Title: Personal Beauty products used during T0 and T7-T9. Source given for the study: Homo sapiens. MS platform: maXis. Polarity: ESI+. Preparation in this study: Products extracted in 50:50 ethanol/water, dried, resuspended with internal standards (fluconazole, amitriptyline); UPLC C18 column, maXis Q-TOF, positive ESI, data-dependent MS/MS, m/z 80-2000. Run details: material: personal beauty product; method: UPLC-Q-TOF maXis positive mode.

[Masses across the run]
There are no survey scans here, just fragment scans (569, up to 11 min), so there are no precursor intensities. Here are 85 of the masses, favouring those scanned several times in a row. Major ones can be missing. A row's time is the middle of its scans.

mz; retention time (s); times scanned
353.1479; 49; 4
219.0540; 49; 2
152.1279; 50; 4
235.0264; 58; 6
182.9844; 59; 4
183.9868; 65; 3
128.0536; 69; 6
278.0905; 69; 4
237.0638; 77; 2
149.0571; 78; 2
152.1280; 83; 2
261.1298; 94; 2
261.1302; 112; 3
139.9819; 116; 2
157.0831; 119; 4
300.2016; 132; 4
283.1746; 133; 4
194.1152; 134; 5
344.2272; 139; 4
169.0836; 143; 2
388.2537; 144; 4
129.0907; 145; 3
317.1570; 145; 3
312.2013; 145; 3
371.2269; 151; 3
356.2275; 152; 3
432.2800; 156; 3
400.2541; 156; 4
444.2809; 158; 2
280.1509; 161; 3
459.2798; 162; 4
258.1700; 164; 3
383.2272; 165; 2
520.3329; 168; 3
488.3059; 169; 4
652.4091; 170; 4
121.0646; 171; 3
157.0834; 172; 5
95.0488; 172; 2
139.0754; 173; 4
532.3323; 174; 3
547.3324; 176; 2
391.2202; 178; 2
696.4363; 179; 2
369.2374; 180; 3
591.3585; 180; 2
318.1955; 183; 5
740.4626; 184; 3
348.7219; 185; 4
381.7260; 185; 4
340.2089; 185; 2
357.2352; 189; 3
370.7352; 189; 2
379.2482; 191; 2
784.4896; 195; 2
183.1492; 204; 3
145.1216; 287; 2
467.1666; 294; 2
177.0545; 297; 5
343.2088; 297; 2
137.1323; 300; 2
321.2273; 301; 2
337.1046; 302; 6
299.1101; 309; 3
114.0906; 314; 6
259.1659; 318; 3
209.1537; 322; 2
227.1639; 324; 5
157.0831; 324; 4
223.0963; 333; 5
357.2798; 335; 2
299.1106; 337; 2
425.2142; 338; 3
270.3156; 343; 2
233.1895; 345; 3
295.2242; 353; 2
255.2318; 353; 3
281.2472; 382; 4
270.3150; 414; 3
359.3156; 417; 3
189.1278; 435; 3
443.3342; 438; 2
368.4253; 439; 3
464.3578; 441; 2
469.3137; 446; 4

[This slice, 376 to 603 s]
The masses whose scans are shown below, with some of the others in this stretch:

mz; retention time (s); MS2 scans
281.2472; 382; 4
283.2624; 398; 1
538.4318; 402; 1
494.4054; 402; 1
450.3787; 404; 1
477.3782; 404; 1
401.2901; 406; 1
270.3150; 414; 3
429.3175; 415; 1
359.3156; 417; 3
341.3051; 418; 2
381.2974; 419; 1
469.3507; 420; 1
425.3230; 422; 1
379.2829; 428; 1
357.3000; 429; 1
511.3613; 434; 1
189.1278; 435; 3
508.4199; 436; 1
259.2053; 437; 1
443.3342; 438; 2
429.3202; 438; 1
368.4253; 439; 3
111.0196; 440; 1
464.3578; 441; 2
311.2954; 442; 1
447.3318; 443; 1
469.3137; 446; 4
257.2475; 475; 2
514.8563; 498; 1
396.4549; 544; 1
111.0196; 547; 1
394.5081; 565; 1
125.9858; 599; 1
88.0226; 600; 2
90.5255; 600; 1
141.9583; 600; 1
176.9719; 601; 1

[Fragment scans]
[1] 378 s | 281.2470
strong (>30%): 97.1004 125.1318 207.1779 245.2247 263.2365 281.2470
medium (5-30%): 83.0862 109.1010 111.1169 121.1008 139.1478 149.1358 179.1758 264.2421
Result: The ion is C18H33O2+.
Annotated peaks:
83.0862: C6H11+ (loss of C12H22O2)
97.1004: C7H13+ (loss of C11H20O2)
109.1010: C8H13+ (loss of C10H20O2)
111.1169: C8H15+ (loss of C10H18O2)
121.1008: C9H13+ (loss of C9H20O2)
125.1318: C9H17+ (loss of C9H16O2)
139.1478: C10H19+ (loss of C8H14O2)
245.2247: C18H29+ (loss of 2 H2O)
263.2365: C18H31O+ (loss of H2O)
281.2470: precursor

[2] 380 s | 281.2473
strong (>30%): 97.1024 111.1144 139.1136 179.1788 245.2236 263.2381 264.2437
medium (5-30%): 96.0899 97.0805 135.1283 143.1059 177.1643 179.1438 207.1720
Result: The ion is C18H33O2+.

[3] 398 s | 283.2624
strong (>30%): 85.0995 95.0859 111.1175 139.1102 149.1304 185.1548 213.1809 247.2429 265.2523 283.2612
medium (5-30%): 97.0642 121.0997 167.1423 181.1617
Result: The ion is C18H35O2+.
Annotated peaks:
95.0859: C7H11+ (loss of C11H24O2)
97.0642: C6H9O+ (loss of C12H26O)
111.1175: C8H15+ (loss of C10H20O2)
121.0997: C9H13+
139.1102: C9H15O+ (loss of C9H20O)
167.1423: C11H19O+ (loss of C7H16O)
185.1548: C11H21O2+ (loss of C7H14)
247.2429: C18H31+ (loss of 2 H2O)
265.2523: C18H33O+ (loss of H2O)
283.2612: precursor

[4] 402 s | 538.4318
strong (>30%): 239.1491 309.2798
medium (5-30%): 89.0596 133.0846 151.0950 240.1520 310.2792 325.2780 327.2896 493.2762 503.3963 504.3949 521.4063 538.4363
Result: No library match. No confident formula. Mass differences fit NH3 to 521.4063, H2O + NH3 to 503.3963. Low-mass fragments fit 89.0596 C4H9O2+.

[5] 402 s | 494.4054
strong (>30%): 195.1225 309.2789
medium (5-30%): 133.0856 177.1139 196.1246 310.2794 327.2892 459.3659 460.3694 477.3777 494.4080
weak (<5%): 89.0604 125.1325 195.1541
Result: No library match. No confident formula. Mass differences fit NH3 to 477.3777, H2O + NH3 to 459.3659.

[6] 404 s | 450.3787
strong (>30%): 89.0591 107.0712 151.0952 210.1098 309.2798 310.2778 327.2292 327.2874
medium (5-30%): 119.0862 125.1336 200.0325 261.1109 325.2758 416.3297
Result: Best ion formula, uncertain: C24H52NO6+. This ion alone may not settle the call. Some main peaks are unassigned, so the spectrum may be mixed.

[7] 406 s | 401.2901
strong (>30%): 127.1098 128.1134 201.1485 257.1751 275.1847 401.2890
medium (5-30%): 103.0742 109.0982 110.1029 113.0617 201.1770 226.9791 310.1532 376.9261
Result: Best ion formula, uncertain: C22H41O6+. Some main peaks are unassigned, so the spectrum may be mixed.

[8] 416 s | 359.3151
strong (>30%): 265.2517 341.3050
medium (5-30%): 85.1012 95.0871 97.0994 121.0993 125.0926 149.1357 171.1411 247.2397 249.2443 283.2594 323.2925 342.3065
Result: A weak lead: MG 18:0, C21H42O4, [M+H]+.
Annotated peaks:
85.1012: C6H13+
247.2397: C18H31+
265.2517: C18H33O+
323.2925: C21H39O2+ (loss of 2 H2O)
341.3050: C21H41O3+ (loss of H2O)

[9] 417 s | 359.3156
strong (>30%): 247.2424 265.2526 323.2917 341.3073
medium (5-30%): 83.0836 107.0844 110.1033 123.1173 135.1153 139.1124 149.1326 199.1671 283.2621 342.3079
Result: Ion C21H43O4+, likely [M+H]+ of C21H42O4; structure open.
Annotated peaks:
107.0844: C8H11+
123.1173: C9H15+
135.1153: C10H15+
139.1124: C9H15O+
149.1326: C11H17+
247.2424: C18H31+
265.2526: C18H33O+
283.2621: C18H35O2+ (loss of C3H8O2)
323.2917: C21H39O2+ (loss of 2 H2O)
341.3073: C21H41O3+ (loss of H2O)
Chance of each structure for C21H42O4 [M+H]+:
8% 3-hydroxypropyl 12-hydroxyoctadecanoate, CCCCCCC(O)CCCCCCCCCCC(=O)OCCCO
7% 1-hydroxypropan-2-yl 12-hydroxyoctadecanoate, CCCCCCC(O)CCCCCCCCCCC(=O)OC(C)CO
4% 2-hydroxypropyl 12-hydroxyoctadecanoate, CCCCCCC(O)CCCCCCCCCCC(=O)OCC(C)O
81% none of these

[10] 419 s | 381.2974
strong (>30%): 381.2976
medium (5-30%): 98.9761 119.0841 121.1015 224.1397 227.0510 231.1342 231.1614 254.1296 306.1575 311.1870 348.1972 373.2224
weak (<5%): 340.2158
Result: Appears at about the same time as scan 8, and the two masses fit one molecule, C21H42O4, as [M+H]+ there and [M+Na]+ here. So this ion is probably C21H42NaO4+.

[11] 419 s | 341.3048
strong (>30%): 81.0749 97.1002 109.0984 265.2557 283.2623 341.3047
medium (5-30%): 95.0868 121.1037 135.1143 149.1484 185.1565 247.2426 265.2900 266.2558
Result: Best ion formula, uncertain: C21H41O3+. Some main peaks are unassigned, so the spectrum may be mixed.

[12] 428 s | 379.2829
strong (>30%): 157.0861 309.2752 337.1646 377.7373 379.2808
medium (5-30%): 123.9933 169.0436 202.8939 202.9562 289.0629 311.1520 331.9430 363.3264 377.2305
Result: Best ion formula, uncertain: C21H40NaO4+. This ion alone may not settle the call. Some main peaks are unassigned, so the spectrum may be mixed.

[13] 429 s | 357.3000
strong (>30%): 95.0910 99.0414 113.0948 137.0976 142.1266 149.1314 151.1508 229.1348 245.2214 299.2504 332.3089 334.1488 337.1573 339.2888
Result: Best ion formula, uncertain: C21H41O4+. Some main peaks are unassigned, so the spectrum may be mixed.

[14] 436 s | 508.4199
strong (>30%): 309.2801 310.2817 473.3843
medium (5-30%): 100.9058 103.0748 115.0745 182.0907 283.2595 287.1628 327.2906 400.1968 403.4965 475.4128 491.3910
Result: Best ion formula, uncertain: C27H58NO7+. This ion alone may not settle the call. Some main peaks are unassigned, so the spectrum may be mixed.

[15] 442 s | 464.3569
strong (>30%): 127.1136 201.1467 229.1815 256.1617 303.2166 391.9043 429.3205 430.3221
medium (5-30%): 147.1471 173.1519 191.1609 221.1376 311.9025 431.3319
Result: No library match. No confident formula. Mass differences fit H2O + NH3 to 429.3205.

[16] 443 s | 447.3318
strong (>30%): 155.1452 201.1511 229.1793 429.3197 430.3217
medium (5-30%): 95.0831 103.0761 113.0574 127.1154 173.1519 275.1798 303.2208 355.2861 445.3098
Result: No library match. No confident formula. Mass differences fit H2O to 429.3197.

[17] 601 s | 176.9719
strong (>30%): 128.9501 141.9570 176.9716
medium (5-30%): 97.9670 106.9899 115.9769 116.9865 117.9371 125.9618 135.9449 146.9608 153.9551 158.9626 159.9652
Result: Best ion formula, uncertain: CH7O6P2+.
Annotated peaks:
128.9501: H3O4P2+ (loss of CH4O2)
146.9608: H5O5P2+ (loss of CH2O)
176.9716: precursor
Chance of each structure for CH6O6P2 [M+H]+:
50% Medronic acid, O=P(O)(O)CP(=O)(O)O
50% none of these

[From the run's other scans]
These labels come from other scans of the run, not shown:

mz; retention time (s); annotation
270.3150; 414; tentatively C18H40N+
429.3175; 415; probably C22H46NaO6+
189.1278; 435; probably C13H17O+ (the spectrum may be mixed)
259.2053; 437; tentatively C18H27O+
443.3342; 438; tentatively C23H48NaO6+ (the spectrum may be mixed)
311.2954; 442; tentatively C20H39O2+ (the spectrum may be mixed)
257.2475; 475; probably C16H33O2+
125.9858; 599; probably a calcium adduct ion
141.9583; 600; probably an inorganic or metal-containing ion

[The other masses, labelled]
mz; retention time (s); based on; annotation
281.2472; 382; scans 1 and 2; C18H33O2+
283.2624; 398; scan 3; C18H35O2+
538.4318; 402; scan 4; unknown
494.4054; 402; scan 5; unknown
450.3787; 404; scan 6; tentatively C24H52NO6+ (the spectrum may be mixed)
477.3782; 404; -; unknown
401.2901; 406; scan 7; tentatively C22H41O6+ (the spectrum may be mixed)
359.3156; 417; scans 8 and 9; tentatively MG 18:0, C21H42O4 [M+H]+
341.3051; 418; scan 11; tentatively C21H41O3+ (the spectrum may be mixed)
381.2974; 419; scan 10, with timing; probably [M+Na]+ of the molecule that gives 359.3156 (tentatively MG 18:0)
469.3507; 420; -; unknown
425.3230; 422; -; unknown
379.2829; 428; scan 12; tentatively C21H40NaO4+ (the spectrum may be mixed)
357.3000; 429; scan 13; tentatively C21H41O4+ (the spectrum may be mixed)
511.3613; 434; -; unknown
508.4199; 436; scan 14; tentatively C27H58NO7+ (the spectrum may be mixed)
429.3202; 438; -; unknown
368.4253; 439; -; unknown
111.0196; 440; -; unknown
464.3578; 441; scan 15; unknown
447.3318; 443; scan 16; unknown
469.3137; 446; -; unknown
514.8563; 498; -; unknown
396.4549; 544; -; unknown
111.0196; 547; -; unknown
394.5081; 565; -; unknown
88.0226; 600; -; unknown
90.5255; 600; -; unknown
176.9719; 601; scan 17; tentatively CH7O6P2+

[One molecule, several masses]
- At 417 s, 2 masses probably come from one molecule, tentatively MG 18:0 (C21H42O4): 359.3156 [M+H]+ and 381.2974 [M+Na]+.